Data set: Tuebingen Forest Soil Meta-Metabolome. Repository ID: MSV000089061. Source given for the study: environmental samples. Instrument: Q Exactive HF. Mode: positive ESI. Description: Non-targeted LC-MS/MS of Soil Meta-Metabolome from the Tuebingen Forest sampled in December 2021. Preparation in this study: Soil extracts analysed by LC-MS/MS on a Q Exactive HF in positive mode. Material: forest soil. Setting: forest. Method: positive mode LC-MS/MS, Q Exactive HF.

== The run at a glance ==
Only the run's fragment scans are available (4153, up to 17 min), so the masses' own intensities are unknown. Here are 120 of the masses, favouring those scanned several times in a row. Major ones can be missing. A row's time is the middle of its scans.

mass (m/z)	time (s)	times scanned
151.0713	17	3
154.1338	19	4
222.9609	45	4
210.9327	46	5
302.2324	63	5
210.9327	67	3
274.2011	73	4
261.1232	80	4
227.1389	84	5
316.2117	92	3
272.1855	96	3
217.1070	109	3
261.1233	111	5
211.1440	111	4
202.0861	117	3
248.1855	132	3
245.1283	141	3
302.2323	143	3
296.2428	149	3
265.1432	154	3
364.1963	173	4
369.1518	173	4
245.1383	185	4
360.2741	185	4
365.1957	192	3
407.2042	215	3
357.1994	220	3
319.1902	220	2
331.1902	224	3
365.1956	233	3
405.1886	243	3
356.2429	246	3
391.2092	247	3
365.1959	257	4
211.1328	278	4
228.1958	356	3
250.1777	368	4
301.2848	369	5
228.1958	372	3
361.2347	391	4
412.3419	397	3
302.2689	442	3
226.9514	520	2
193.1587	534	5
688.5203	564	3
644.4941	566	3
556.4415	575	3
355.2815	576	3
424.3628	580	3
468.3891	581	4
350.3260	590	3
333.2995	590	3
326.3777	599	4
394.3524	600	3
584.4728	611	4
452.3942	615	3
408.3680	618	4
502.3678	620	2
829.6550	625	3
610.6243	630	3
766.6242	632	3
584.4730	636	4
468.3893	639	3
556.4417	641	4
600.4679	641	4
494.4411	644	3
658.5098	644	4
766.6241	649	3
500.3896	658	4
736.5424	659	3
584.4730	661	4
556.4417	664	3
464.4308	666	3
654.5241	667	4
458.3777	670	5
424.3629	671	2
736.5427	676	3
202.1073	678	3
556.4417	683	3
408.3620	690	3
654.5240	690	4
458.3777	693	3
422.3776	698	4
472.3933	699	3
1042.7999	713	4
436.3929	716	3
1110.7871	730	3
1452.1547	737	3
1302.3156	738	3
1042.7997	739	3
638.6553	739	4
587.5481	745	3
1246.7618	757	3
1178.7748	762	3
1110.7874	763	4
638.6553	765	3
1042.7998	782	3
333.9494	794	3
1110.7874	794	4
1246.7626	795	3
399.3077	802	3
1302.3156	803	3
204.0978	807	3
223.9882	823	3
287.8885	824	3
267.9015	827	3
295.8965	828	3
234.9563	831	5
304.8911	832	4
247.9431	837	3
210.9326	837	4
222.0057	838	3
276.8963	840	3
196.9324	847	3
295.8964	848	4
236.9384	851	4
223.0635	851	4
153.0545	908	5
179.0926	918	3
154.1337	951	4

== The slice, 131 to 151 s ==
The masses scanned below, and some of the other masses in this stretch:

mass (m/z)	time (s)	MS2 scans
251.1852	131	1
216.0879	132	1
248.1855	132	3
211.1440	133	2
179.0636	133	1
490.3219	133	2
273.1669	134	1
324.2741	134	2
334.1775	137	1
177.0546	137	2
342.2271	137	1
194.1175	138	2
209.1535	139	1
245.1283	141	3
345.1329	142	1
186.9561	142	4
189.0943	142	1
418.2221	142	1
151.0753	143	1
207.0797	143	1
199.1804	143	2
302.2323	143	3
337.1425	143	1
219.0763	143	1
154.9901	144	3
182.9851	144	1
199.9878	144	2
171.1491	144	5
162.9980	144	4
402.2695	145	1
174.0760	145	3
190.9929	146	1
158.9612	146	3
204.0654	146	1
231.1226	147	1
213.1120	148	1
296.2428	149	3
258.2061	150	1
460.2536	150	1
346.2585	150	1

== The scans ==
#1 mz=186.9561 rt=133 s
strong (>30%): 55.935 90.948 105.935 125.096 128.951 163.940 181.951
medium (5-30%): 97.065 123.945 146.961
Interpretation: Likely inorganic or metal-containing ion. (p = 0.80)

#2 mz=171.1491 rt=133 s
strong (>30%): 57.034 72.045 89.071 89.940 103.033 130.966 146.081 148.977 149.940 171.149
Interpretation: Likely formula C9H18N2O ([M+H]+, ion C9H19N2O+). Some main peaks are unassigned, so the spectrum may be mixed.

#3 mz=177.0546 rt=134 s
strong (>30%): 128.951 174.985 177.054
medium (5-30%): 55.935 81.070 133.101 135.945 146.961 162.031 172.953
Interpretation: Ion formula probably C10H9O3+.

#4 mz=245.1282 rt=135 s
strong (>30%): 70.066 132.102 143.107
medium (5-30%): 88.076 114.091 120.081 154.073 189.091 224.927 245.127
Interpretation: Ion formula probably C14H17N2O2+.

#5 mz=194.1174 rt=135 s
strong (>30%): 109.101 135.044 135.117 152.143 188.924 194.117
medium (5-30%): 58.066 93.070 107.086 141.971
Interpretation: Likely formula C11H15NO2 ([M+H]+, ion C11H16NO2+). (p = 0.83).
Peak assignments:
- 194.117 precursor
- 135.117 C10H15+ (loss of CHNO2)
- 135.044 C8H7O2+ (loss of C3H9N)
- 109.101 C8H13+ (loss of C3H3NO2)
- 107.086 C8H11+ (loss of C3H5NO2)
- 93.070 C7H9+
- 58.066 C3H8N+

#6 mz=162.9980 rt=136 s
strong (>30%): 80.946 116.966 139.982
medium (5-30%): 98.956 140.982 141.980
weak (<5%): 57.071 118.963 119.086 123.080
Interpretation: Likely inorganic or metal-containing ion. (p = 0.80)

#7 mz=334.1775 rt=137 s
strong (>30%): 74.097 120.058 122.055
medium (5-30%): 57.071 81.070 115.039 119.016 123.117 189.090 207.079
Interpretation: Likely formula C16H28ClNO4 ([M+H]+, ion C16H29ClNO4+). This scan alone may not settle the call. (p = 0.71).
Peak assignments:
- 207.079 C9H16ClO3+
- 123.117 C9H15+
- 120.058 C5H11ClN+
- 115.039 C5H7O3+
- 81.070 C6H9+
- 74.097 C4H12N+
- 57.071 C4H9+
Chance of each structure for C16H28ClNO4 [M+H]+:
- CC1(C)CC(OC(=O)CCCC(=O)O)CC(C)(C)N1CCCl (in silico) (10%)
- something else (90%)

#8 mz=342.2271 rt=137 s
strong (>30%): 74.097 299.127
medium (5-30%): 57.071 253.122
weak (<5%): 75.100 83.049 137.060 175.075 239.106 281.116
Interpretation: Ion formula probably C18H32NO5+. This scan alone may not settle the call. (p = 0.77).
Peak assignments:
- 57.071 C4H9+

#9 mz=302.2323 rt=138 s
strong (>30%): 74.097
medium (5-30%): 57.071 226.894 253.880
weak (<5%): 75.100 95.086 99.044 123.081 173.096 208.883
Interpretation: Ion formula C16H32NO4+; adduct and structure open. (p = 0.95).
Peak assignments:
- 123.081 C8H11O+
- 99.044 C5H7O2+
- 95.086 C7H11+
- 74.097 C4H12N+
- 57.071 C4H9+

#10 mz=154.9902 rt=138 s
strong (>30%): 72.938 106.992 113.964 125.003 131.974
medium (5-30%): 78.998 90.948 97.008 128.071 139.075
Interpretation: Likely iron adduct ion: FeC4H7N2O+. (p = 0.90)

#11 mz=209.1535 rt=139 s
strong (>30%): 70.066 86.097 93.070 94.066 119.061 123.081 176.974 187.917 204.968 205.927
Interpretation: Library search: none. No confident formula. Fragments with one fitting formula: 123.081 C8H11O+, 93.070 C7H9+, 86.097 C5H12N+.

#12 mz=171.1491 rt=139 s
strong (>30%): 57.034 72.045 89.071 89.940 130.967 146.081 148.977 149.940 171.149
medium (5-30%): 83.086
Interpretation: Likely formula C9H18N2O ([M+H]+, ion C9H19N2O+). Some main peaks are unassigned, so the spectrum may be mixed.

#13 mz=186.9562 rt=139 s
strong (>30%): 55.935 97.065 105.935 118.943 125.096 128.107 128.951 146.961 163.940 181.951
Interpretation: Likely inorganic or metal-containing ion. (p = 0.80)

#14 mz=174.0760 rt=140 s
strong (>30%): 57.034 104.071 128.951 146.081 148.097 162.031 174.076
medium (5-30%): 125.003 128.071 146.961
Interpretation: Ion formula probably C7H12NO4+.

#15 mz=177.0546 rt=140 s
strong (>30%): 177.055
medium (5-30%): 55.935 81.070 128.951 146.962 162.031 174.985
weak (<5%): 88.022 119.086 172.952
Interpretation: Ion formula probably C10H9O3+.

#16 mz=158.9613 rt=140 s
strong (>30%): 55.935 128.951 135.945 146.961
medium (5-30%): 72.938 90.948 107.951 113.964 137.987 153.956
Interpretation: Likely salt cluster ion. (p = 0.80)

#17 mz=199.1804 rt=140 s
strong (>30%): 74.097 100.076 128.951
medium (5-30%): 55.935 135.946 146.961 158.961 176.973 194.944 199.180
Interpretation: Likely formula C11H22N2O ([M+H]+, ion C11H23N2O+). Some main peaks are unassigned, so the spectrum may be mixed.

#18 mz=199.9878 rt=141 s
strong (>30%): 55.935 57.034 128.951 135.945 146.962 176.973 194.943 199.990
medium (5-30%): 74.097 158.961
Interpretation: Likely inorganic or metal-containing ion. (p = 0.80)

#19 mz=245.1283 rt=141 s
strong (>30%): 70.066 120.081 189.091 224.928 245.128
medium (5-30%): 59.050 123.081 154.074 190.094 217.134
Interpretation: [M+H]+ of C14H16N2O2; probably cyclo(L-Phe-D-Pro), O=C1NC(Cc2ccccc2)C(=O)N2CCCC12 or a near isomer. (p = 0.74). Class: Carboxylic acids and derivatives.
Peak assignments:
- 245.128 precursor
- 217.134 C13H17N2O+ (loss of CO)
- 189.091 C12H13O2+ (loss of C2H4N2)
- 154.074 C7H10N2O2+•
- 123.081 C8H11O+
- 120.081 C8H10N+
- 70.066 C4H8N+
- 59.050 C3H7O+

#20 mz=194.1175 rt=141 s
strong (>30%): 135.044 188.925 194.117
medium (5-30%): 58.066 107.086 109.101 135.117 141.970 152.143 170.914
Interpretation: Likely formula C11H15NO2 ([M+H]+, ion C11H16NO2+). (p = 0.83).
Peak assignments:
- 194.117 precursor
- 135.117 C10H15+ (loss of CHNO2)
- 135.044 C8H7O2+ (loss of C3H9N)
- 109.101 C8H13+ (loss of C3H3NO2)
- 107.086 C8H11+ (loss of C3H5NO2)
- 58.066 C3H8N+

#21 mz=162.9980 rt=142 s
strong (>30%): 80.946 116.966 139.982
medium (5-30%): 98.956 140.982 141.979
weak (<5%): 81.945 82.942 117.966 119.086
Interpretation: Likely inorganic or metal-containing ion. (p = 0.80)

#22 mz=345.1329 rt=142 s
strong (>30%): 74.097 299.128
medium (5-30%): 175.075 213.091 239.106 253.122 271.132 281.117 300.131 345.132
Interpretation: Likely formula C19H20O6 ([M+H]+, ion C19H21O6+).

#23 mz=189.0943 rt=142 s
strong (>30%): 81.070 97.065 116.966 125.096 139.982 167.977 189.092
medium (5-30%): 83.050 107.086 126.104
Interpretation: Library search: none. No confident formula. Fragments with one fitting formula: 125.096 C8H13O+, 97.065 C6H9O+, 83.050 C5H7O+, 81.070 C6H9+.

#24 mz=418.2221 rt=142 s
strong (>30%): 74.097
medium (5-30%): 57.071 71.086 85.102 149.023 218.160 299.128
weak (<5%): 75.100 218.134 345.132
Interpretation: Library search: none. No confident formula. Fragments with one fitting formula: 85.102 C6H13+, 74.097 C4H12N+, 71.086 C5H11+.

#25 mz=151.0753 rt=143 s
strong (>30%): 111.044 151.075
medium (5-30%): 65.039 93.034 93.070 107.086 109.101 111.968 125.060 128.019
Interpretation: Ion formula probably C9H11O2+. (p = 0.59).
Peak assignments:
- 151.075 precursor
- 125.060 C7H9O2+ (loss of C2H2)
- 111.044 C6H7O2+ (loss of C3H4)
- 107.086 C8H11+ (loss of CO2)
- 93.070 C7H9+ (loss of C2H2O2)
- 93.034 C6H5O+ (loss of C3H6O)
- 65.039 C5H5+ (loss of C4H6O2)

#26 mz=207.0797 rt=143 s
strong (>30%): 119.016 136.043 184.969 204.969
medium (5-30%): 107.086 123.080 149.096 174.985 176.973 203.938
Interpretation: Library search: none. No confident formula.

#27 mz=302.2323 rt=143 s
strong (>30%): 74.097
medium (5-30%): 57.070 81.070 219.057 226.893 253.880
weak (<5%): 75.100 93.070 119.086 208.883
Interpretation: Ion formula C16H32NO4+; adduct and structure open. (p = 0.97).
Peak assignments:
- 81.070 C6H9+
- 57.070 C4H9+

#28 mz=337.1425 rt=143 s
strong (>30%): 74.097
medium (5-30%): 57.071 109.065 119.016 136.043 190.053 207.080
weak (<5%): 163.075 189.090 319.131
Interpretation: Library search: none. No confident formula. Fragments with one fitting formula: 109.065 C7H9O+, 74.097 C4H12N+.

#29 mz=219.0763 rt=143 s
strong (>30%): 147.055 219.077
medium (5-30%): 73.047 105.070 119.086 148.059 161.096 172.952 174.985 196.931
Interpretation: Ion formula probably C11H11N2O3+. This spectrum alone may not be enough to confirm it. (p = 0.78).
Peak assignments:
- 219.077 precursor
- 147.055 C8H7N2O+ (loss of C3H4O2)
- 119.086 C9H11+ (loss of C2N2O3)
- 105.070 C8H9+

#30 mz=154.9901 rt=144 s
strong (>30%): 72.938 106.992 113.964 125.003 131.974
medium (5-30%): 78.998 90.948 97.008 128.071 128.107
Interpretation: Likely iron adduct ion: FeC4H7N2O+. (p = 0.90)

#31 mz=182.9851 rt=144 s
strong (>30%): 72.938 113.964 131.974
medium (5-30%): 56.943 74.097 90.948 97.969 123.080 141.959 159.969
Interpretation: Likely inorganic or metal-containing ion. (p = 0.80)

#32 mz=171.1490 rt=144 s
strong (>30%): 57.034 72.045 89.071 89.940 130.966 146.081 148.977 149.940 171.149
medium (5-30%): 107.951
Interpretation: Likely formula C9H18N2O ([M+H]+, ion C9H19N2O+). Some main peaks are unassigned, so the spectrum may be mixed.

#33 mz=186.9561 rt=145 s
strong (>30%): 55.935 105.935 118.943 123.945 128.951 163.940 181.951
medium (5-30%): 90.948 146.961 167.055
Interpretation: Likely inorganic or metal-containing ion. (p = 0.80)

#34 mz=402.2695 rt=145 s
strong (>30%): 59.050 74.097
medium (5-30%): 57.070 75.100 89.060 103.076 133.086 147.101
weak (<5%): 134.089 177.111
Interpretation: Ion formula C17H40NO9+; adduct and structure open. (p = 0.97). Class: Organooxygen compounds.
Peak assignments:
- 147.101 C7H15O3+
- 133.086 C6H13O3+
- 103.076 C5H11O2+
- 89.060 C4H9O2+
- 59.050 C3H7O+
- 57.070 C4H9+

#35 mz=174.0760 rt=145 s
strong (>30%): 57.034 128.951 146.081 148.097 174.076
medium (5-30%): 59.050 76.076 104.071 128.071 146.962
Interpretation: Ion formula probably C7H12NO4+. (p = 0.58).
Peak assignments:
- 174.076 precursor
- 146.081 C6H12NO3+ (loss of CO)
- 128.071 C6H10NO2+ (loss of CH2O2)
- 104.071 C4H10NO2+ (loss of C3H2O2)
- 76.076 C3H10NO+ (loss of C4H2O3)
- 59.050 C3H7O+
- 57.034 C3H5O+

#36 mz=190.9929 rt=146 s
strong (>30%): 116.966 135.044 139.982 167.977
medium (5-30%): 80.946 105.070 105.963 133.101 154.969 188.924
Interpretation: Likely inorganic or metal-containing ion. (p = 0.80)

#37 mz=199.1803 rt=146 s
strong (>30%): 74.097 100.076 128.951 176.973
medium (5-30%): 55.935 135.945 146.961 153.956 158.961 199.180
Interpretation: Likely formula C11H22N2O ([M+H]+, ion C11H23N2O+). Some main peaks are unassigned, so the spectrum may be mixed.

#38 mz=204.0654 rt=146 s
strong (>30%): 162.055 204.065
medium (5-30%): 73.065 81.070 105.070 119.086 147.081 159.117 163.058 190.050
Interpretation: Likely formula C11H9NO3 ([M+H]+, ion C11H10NO3+). (p = 0.97).
Peak assignments:
- 204.065 precursor
- 190.050 C10H8NO3+ (loss of CH2)
- 162.055 C9H8NO2+ (loss of C2H2O)
- 105.070 C8H9+ (loss of C3HNO3)

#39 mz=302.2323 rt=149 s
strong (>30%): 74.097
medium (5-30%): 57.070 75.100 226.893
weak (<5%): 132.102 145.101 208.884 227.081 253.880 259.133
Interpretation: Ion formula C16H32NO4+; adduct and structure open. (p = 0.97).
Peak assignments:
- 145.101 C11H13+
- 57.070 C4H9+

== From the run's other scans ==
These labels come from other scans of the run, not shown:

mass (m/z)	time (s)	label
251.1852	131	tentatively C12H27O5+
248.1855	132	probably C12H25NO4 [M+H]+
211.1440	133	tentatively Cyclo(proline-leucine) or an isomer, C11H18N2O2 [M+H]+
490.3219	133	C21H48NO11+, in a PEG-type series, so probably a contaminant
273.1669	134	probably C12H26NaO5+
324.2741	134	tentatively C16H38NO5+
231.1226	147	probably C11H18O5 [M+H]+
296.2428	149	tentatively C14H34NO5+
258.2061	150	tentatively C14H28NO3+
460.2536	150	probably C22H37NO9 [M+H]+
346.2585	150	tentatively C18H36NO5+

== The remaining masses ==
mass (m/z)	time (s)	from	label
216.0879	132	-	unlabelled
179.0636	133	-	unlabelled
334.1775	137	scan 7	probably C16H28ClNO4 [M+H]+
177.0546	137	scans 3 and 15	tentatively C10H9O3+
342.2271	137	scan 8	tentatively C18H32NO5+
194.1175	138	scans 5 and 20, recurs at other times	probably C11H15NO2 [M+H]+ (perhaps background, or a peak's tail)
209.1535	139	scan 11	unlabelled
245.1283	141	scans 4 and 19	likely cyclo(L-Phe-D-Pro) or an isomer, C14H16N2O2 [M+H]+
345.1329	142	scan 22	probably C19H20O6 [M+H]+
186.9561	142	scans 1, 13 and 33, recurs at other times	probably an inorganic or metal-containing ion (perhaps background, or a peak's tail)
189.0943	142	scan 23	unlabelled
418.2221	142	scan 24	unlabelled
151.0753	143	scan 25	tentatively C9H11O2+
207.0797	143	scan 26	unlabelled
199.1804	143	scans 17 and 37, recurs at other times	probably C11H22N2O [M+H]+ (the spectrum may be mixed) (perhaps background, or a peak's tail)
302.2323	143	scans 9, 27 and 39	C16H32NO4+
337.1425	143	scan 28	unlabelled
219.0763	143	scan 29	tentatively C11H11N2O3+
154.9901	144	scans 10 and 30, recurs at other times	probably an iron adduct ion (perhaps background, or a peak's tail)
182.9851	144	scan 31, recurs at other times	probably an inorganic or metal-containing ion (perhaps background, or a peak's tail)
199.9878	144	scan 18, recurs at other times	probably an inorganic or metal-containing ion (perhaps background, or a peak's tail)
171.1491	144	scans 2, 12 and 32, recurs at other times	probably C9H18N2O [M+H]+ (the spectrum may be mixed) (perhaps background, or a peak's tail)
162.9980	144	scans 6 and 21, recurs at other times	probably an inorganic or metal-containing ion (perhaps background, or a peak's tail)
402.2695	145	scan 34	C17H40NO9+, in a PEG-type series, so probably a contaminant
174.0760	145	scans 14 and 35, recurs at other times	tentatively C7H12NO4+ (perhaps background, or a peak's tail)
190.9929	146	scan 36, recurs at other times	probably an inorganic or metal-containing ion (perhaps background, or a peak's tail)
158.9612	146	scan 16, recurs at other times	probably a salt cluster ion (perhaps background, or a peak's tail)
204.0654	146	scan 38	probably C11H9NO3 [M+H]+
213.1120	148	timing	probably [M+H-H2O]+ of the molecule that gives 231.1226 (C11H18O5)

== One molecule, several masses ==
- At 147 s, 2 masses probably come from one molecule, C11H18O5: 231.1226 [M+H]+ and 213.1120 [M+H-H2O]+.